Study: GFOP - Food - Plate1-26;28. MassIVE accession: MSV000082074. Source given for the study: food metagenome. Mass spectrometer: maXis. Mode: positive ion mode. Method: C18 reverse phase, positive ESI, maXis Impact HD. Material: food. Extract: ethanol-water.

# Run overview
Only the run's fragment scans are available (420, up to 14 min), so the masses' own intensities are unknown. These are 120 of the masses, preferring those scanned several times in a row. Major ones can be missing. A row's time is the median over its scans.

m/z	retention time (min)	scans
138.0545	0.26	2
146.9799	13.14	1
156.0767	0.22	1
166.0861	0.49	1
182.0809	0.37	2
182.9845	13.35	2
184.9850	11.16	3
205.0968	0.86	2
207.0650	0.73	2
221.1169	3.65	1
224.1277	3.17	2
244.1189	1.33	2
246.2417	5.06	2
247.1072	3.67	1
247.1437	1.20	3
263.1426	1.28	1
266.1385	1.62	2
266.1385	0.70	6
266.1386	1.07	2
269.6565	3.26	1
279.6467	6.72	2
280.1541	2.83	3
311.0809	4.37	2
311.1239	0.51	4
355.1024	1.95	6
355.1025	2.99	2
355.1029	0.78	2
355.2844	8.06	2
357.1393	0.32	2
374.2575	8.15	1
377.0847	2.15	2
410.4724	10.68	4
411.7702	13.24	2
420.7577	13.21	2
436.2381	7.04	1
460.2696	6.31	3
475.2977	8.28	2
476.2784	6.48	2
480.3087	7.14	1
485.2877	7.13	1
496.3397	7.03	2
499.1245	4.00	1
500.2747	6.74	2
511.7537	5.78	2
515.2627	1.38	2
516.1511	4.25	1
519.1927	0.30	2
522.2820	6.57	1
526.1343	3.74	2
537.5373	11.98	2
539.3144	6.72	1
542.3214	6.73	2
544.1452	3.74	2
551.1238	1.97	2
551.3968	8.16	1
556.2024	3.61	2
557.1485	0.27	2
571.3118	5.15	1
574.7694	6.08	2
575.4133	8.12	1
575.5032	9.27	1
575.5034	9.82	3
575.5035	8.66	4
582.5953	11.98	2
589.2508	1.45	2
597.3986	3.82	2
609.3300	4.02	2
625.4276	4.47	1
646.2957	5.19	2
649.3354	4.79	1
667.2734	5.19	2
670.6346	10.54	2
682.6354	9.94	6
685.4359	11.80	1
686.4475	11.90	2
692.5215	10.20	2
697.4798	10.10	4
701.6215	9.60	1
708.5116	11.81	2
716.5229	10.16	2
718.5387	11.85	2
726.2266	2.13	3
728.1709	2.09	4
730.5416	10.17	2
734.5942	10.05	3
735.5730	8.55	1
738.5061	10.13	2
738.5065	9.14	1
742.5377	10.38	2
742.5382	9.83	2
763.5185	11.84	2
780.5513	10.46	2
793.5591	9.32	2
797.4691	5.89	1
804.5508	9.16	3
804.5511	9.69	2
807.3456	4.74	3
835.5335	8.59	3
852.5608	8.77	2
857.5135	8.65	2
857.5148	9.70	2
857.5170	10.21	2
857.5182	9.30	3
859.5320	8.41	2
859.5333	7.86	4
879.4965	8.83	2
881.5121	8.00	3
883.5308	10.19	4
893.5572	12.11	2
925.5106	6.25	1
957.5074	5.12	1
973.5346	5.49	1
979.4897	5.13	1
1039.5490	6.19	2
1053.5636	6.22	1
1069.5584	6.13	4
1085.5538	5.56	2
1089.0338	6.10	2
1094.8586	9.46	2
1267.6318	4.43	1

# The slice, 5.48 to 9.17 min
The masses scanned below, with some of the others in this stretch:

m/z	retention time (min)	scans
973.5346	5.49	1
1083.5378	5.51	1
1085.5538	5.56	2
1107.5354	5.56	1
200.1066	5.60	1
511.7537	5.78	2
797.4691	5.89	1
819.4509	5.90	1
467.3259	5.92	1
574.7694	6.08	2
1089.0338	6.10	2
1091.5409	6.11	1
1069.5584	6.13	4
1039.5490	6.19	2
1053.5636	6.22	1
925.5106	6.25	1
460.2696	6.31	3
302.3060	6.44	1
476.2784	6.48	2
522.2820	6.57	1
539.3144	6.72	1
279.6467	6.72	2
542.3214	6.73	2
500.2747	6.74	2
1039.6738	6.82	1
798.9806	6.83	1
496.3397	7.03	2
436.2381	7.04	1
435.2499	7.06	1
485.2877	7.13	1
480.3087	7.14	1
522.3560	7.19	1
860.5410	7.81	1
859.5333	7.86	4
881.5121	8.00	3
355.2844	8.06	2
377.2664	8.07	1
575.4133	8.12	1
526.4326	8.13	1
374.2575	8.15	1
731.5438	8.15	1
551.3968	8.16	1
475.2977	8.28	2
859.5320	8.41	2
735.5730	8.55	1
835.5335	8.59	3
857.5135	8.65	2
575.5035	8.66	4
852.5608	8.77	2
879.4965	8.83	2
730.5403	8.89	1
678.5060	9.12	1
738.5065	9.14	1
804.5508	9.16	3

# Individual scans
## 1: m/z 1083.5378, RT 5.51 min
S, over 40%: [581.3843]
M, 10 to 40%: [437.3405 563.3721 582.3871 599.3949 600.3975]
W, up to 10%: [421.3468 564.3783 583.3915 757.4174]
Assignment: Best ion formula, uncertain: C54H83O22+. Some main peaks are unassigned, so the spectrum may be mixed.

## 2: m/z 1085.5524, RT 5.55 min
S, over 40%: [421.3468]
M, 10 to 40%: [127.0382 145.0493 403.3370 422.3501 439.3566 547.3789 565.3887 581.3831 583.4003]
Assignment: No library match. No formula scored well.

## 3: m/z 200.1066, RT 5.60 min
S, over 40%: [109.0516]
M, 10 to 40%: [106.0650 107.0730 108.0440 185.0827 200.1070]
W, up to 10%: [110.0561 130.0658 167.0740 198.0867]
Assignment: [M+H]+ of C13H13NO; a weak lead is 3-(4-methylanilino)phenol, Cc1ccc(Nc2cccc(O)c2)cc1 or something close to it. Class: Benzene and substituted derivatives.
Assigned peaks:
  106.0650 = C7H8N+ loss of C6H6O
  107.0730 = C7H9N+•
  108.0440 = C6H6NO+ loss of C7H8
  109.0516 = C6H7NO+•
  130.0658 = C9H8N+ loss of C4H6O
  185.0827 = C12H11NO+•
  200.1070 = precursor

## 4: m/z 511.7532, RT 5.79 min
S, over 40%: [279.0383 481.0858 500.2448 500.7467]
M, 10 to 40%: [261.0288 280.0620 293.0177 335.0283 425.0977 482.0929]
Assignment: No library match. No formula scored well.

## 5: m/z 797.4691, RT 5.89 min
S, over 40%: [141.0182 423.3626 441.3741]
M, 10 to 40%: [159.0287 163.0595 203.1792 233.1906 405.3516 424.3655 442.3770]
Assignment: [M+H]+ of C42H68O14; a weak lead is Soyasaponin III, CC1(C)CC(O)C2(C)CCC3(C)C(=CCC4C5(C)CCC(OC6OC(C(=O)O)C(O)C(O)C6OC6OC(CO)C(O)C(O)C6O)C(C)(CO)C5CCC43C)C2C1 or something close to it. Class: Prenol lipids.
Assigned peaks:
  141.0182 = C6H5O4+
  159.0287 = C6H7O5+
  163.0595 = C6H11O5+
  203.1792 = C15H23+
  233.1906 = C16H25O+
  405.3516 = C30H45+
  423.3626 = C30H47O+
  441.3741 = C30H49O2+

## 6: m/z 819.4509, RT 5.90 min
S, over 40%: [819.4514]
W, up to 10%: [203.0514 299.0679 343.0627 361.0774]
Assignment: Elutes with scan 5, and together they fit one molecule, C42H68O14, as [M+H]+ there and [M+Na]+ here. [M+Na]+ of C42H68O14; a weak lead is Soyasaponin III, CC1(C)CC(O)C2(C)CCC3(C)C(=CCC4C5(C)CCC(OC6OC(C(=O)O)C(O)C(O)C6OC6OC(CO)C(O)C(O)C6O)C(C)(CO)C5CCC43C)C2C1 or something close to it. A better scan would help confirm this.
Assigned peaks:
  203.0514 = C6H12NaO6+
  343.0627 = C12H16NaO10+
  361.0774 = C14H17O11+
  819.4514 = precursor

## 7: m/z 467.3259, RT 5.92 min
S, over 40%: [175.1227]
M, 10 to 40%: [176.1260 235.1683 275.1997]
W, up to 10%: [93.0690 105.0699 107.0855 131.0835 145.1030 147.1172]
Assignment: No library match. Formula candidates: C29H43N2O3+, score 0.31. Low-mass fragments fit 147.1172 C11H15+, 105.0699 C8H9+, 93.0690 C7H9+.

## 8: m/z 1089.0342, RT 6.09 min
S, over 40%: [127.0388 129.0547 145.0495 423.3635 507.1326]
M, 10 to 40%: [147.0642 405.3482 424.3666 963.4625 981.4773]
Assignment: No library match. No formula scored well. Low-mass fragments fit 129.0547 C6H9O3+.

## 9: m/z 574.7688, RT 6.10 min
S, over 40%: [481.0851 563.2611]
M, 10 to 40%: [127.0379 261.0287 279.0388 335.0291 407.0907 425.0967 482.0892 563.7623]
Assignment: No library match. No formula scored well.

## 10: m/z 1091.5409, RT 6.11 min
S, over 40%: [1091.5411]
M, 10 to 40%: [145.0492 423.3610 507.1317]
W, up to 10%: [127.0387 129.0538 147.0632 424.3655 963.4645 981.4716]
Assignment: [M+Na]+ of C54H84O21; probably Soyasaponin bg, CC1=C(O)C(=O)CC(OC2CC(C)(C)CC3C4=CCC5C6(C)CCC(OC7OC(C(=O)O)C(O)C(O)C7OC7OC(CO)C(O)C(O)C7OC7OC(C)C(O)C(O)C7O)C(C)(CO)C6CCC5(C)C4(C)CCC23C)O1 or a near isomer. Class: Prenol lipids.
Assigned peaks:
  127.0387 = C6H7O3+
  129.0538 = C6H9O3+
  145.0492 = C6H9O4+
  981.4716 = C49H73O20+ loss of C5H11NaO
  1091.5411 = precursor

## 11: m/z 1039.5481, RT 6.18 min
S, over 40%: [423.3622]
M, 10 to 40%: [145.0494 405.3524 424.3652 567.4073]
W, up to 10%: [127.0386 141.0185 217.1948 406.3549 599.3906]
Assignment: [M+H]+ of C53H82O20; probably 3-Rha(1-2)Ara(1-2)GluA-22-DDMP Soyasaponenol B (NMR), CC1=C(O)C(=O)CC(OC2CC(C)(C)CC3C4=CCC5C6(C)CCC(OC7OC(C(=O)O)C(O)C(O)C7OC7OCC(O)C(O)C7OC7OC(C)C(O)C(O)C7O)C(C)(CO)C6CCC5(C)C4(C)CCC23C)O1 or a near isomer.
Assigned peaks:
  127.0386 = C6H7O3+
  141.0185 = C6H5O4+
  145.0494 = C6H9O4+
  217.1948 = C16H25+
  405.3524 = C30H45+
  423.3622 = C30H47O+
  599.3906 = C36H55O7+

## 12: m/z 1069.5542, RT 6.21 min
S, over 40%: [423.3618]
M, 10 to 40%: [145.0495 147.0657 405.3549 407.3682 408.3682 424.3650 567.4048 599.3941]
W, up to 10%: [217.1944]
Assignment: Appears at about the same time as scan 10, and together they fit one molecule, C54H84O21, as [M+Na]+ there and [M+H]+ here. [M+H]+ of C54H84O21; a weak lead is Soyasaponin bg, CC1=C(O)C(=O)CC(OC2CC(C)(C)CC3C4=CCC5C6(C)CCC(OC7OC(C(=O)O)C(O)C(O)C7OC7OC(CO)C(O)C(O)C7OC7OC(C)C(O)C(O)C7O)C(C)(CO)C6CCC5(C)C4(C)CCC23C)O1 or something close to it.
Assigned peaks:
  145.0495 = C6H9O4+
  147.0657 = C6H11O4+
  217.1944 = C16H25+
  405.3549 = C23H49O5+
  407.3682 = C30H47+
  423.3618 = C30H47O+
  599.3941 = C36H55O7+

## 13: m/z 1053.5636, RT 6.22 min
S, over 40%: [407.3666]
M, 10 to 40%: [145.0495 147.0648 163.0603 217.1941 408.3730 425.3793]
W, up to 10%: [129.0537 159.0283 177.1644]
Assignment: [M+H-2H2O]+ of C54H88O22; a weak lead is CC1OC(OC2C(OC3C(OC4CCC5(C)C(CCC6(C)C5CC=C5C7CC(C)(C)CC(O)C7(C)CCC56C)C4(C)C)OC(C(=O)O)C(O)C3O)OC(CO)C(O)C2OC2OC(CO)C(O)C(O)C2O)C(O)C(O)C1O or something close to it.
Structure candidates for C54H88O22 [M+H-2H2O]+, most likely first:
  CC1OC(OC2C(OC3C(OC4CCC5(C)C(CCC6(C)C5CC=C5C7CC(C)(C)CC(O)C7(C)CCC56C)C4(C)C)OC(C(=O)O)C(O)C3O)OC(CO)C(O)C2OC2OC(CO)C(O)C(O)C2O)C(O)C(O)C1O (8%)
  CC1OC(OC2C(OC3C(OC4CCC5(C)C(CCC6(C)C5CC=C5C7CC(C)(C)CC(OC8OC(CO)C(O)C(O)C8O)C7(C)CCC56C)C4(C)C)OC(C(=O)O)C(O)C3O)OC(CO)C(O)C2O)C(O)C(O)C1O (5%)
  other (87%)
Assigned peaks:
  129.0537 = C6H9O3+
  145.0495 = C6H9O4+
  147.0648 = C6H11O4+
  159.0283 = C6H7O5+
  163.0603 = C6H11O5+
  177.1644 = C13H21+
  217.1941 = C16H25+
  407.3666 = C30H47+
  408.3730 = C30H48+•
  425.3793 = C30H49O+

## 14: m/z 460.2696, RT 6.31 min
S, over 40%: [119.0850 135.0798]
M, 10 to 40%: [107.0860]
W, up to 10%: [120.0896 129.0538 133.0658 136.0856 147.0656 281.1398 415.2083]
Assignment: Best ion formula, uncertain: C26H38NO6+. A better scan would help confirm this.
Assigned peaks:
  107.0860 = C8H11+
  119.0850 = C9H11+
  129.0538 = C6H9O3+
  135.0798 = C9H11O+
  147.0656 = C6H11O4+
  415.2083 = C24H31O6+ loss of C2H7N

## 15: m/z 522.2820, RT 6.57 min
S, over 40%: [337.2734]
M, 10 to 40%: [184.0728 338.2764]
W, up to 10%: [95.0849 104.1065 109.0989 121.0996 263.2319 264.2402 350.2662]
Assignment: A weak lead: LPS 18:2, C24H44NO9P, [M+H]+.
Assigned peaks:
  95.0849 = C7H11+
  104.1065 = C5H14NO+
  184.0728 = C5H15NO4P+
  337.2734 = C21H37O3+ loss of C3H8NO6P

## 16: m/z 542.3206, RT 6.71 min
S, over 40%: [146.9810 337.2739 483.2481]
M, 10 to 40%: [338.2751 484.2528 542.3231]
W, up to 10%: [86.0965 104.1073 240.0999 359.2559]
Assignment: Likely formula C26H50NO7P ([M+Na]+, ion C26H50NNaO7P+). Class: Glycerophospholipids.
Assigned peaks:
  86.0965 = C5H12N+
  104.1073 = C5H14NO+
  146.9810 = C2H5NaO4P+
  337.2739 = C21H37O3+
  483.2481 = C23H41NaO7P+ loss of C3H9N
  542.3231 = precursor

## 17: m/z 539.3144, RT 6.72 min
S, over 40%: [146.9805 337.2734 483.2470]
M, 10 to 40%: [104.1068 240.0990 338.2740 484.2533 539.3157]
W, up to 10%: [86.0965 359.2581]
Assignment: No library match. No formula scored well. Low-mass fragments fit 104.1068 C5H14NO+, 86.0965 C5H12N+.

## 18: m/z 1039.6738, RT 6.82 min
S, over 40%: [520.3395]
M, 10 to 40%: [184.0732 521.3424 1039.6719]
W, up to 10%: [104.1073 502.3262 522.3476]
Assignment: Best ion formula, uncertain: C52H101N2O14P2+. Some main peaks are unassigned, so the spectrum may be mixed.

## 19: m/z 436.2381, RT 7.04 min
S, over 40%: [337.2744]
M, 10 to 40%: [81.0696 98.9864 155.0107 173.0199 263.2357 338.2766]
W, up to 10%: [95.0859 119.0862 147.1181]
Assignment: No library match. No formula scored well. Low-mass fragments fit 119.0862 C9H11+, 95.0859 C7H11+, 81.0696 C6H9+.

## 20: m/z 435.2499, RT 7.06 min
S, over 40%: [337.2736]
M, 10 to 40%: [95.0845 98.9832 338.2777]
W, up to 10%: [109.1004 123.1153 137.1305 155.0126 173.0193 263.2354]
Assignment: A weak lead: LPA 18:2, C21H39O7P, [M+H]+.
Assigned peaks:
  95.0845 = C7H11+
  98.9832 = H4O4P+
  109.1004 = C8H13+
  263.2354 = C18H31O+ loss of C3H9O6P
  337.2736 = C21H37O3+ loss of H3PO4

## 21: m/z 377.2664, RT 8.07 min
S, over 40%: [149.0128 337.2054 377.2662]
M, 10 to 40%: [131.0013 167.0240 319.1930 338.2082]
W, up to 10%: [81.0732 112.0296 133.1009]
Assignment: Best ion formula, uncertain: C21H38NaO4+. A better scan would help confirm this. Some main peaks are unassigned, so the spectrum may be mixed.

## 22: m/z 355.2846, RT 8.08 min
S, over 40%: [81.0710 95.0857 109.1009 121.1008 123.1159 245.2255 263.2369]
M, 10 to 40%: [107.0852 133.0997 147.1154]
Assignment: Likely formula C21H38O4 ([M+H]+, ion C21H39O4+).
Assigned peaks:
  95.0857 = C7H11+
  107.0852 = C8H11+
  109.1009 = C8H13+
  121.1008 = C9H13+
  123.1159 = C9H15+
  245.2255 = C18H29+
  263.2369 = C18H31O+ loss of C3H8O3

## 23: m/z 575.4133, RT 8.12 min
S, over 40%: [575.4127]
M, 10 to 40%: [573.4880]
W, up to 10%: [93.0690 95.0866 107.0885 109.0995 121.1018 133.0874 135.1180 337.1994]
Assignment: Composition C29H60NaO9+; not identified further. This ion alone may not settle the call.

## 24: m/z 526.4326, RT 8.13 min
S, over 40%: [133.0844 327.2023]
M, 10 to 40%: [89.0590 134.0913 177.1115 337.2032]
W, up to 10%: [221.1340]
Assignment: Composition C27H60NO8+; not identified further. A better scan would help confirm this.

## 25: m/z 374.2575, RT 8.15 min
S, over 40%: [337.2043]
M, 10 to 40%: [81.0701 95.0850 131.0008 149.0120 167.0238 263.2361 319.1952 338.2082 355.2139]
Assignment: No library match. No formula scored well. Low-mass fragments fit 95.0850 C7H11+, 81.0701 C6H9+.

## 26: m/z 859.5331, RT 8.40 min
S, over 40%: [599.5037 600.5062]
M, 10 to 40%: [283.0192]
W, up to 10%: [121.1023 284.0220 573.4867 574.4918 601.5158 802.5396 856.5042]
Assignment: A weak lead: PI 36:4, C45H79O13P, [M+H]+.
Assigned peaks:
  283.0192 = C8H12O9P+
  573.4867 = C37H65O4+
  599.5037 = C39H67O4+
  601.5158 = C39H69O4+

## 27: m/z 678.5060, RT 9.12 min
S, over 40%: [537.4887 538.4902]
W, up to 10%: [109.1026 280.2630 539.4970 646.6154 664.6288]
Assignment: Level 3: PE 31:0 | C36H72NO8P | [M+H]+. Only the total of carbons and double bonds is known.
Assigned peaks:
  280.2630 = C18H34NO+
  537.4887 = C34H65O4+ loss of C2H8NO4P

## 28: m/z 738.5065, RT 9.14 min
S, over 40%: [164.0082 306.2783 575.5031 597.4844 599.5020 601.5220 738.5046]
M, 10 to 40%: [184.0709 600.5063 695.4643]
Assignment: Composition C39H74NNaO8P+; not identified further. Class: Glycerophospholipids.
Assigned peaks:
  164.0082 = C2H8NNaO4P+
  306.2783 = C20H36NO+
  695.4643 = C37H69NaO8P+ loss of C2H5N
  738.5046 = precursor

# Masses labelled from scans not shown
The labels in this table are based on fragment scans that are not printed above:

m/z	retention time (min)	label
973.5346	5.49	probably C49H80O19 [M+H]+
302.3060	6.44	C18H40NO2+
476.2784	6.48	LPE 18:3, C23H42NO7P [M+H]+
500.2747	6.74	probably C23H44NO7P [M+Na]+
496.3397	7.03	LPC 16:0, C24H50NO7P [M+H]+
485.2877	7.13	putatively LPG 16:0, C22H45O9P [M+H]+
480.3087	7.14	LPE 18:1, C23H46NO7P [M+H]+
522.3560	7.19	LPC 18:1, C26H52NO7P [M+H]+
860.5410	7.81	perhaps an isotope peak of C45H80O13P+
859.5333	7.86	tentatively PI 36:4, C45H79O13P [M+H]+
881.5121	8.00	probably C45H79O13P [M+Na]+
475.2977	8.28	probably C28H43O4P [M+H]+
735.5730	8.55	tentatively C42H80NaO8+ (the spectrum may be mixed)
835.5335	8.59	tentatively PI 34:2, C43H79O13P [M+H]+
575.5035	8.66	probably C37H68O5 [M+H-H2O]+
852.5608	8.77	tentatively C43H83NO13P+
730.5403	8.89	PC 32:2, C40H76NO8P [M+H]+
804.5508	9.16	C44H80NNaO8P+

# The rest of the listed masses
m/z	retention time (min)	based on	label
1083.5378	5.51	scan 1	tentatively C54H83O22+ (the spectrum may be mixed)
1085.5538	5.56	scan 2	unknown
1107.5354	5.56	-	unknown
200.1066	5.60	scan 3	tentatively 3-(4-methylanilino)phenol or an isomer, C13H13NO [M+H]+
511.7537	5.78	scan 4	unknown
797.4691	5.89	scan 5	tentatively Soyasaponin III or an isomer, C42H68O14 [M+H]+
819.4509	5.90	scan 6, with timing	probably [M+Na]+ of the molecule that gives 797.4691 (tentatively Soyasaponin III or an isomer)
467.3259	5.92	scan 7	unknown
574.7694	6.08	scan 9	unknown
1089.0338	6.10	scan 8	unknown
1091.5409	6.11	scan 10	likely Soyasaponin bg or an isomer, C54H84O21 [M+Na]+
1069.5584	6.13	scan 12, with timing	probably [M+H]+ of the molecule that gives 1091.5409 (likely Soyasaponin bg or an isomer)
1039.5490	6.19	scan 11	likely 3-Rha(1-2)Ara(1-2)GluA-22-DDMP Soyasaponenol B (NMR) or an isomer, C53H82O20 [M+H]+
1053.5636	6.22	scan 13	tentatively CC1OC(OC2C(OC3C(OC4CCC5(C)C(CCC6(C)C5CC=C5C7CC(C)(C)CC(O)C7(C)CCC56C)C4(C)C)OC(C(=O)O)C(O)C3O)OC(CO)C(O)C2OC2OC(CO)C(O)C(O)C2O)C(O)C(O)C1O or an isomer, C54H88O22 [M+H-2H2O]+
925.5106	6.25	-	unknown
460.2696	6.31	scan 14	tentatively C26H38NO6+
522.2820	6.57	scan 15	tentatively LPS 18:2, C24H44NO9P [M+H]+
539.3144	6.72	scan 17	unknown
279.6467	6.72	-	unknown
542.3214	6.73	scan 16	probably C26H50NO7P [M+Na]+
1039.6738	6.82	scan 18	tentatively C52H101N2O14P2+ (the spectrum may be mixed)
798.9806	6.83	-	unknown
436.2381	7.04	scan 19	unknown
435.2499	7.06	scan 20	tentatively LPA 18:2, C21H39O7P [M+H]+
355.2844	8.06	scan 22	probably C21H38O4 [M+H]+
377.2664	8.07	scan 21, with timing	probably [M+Na]+ of the molecule that gives 355.2844 (C21H38O4)
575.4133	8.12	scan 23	probably C29H60NaO9+
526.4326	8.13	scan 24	probably C27H60NO8+
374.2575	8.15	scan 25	unknown
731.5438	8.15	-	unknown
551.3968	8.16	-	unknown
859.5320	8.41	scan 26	tentatively PI 36:4, C45H79O13P [M+H]+
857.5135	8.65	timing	probably [M+Na]+ of the molecule that gives 835.5335 (tentatively PI 34:2)
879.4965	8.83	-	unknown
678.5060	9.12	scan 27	PE 31:0, C36H72NO8P [M+H]+
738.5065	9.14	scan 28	C39H74NNaO8P+

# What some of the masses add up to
- At 5.89 min, 2 masses probably come from one molecule, tentatively Soyasaponin III or an isomer (C42H68O14): 797.4691 [M+H]+ and 819.4509 [M+Na]+.
- At 6.11 min, 2 masses probably come from one molecule, likely Soyasaponin bg or an isomer (C54H84O21): 1091.5409 [M+Na]+ and 1069.5584 [M+H]+.
- At 8.06 min, 2 masses probably come from one molecule, C21H38O4: 355.2844 [M+H]+ and 377.2664 [M+Na]+.
- At 8.59 min, 2 masses probably come from one molecule, tentatively PI 34:2 (C43H79O13P): 835.5335 [M+H]+ and 857.5135 [M+Na]+.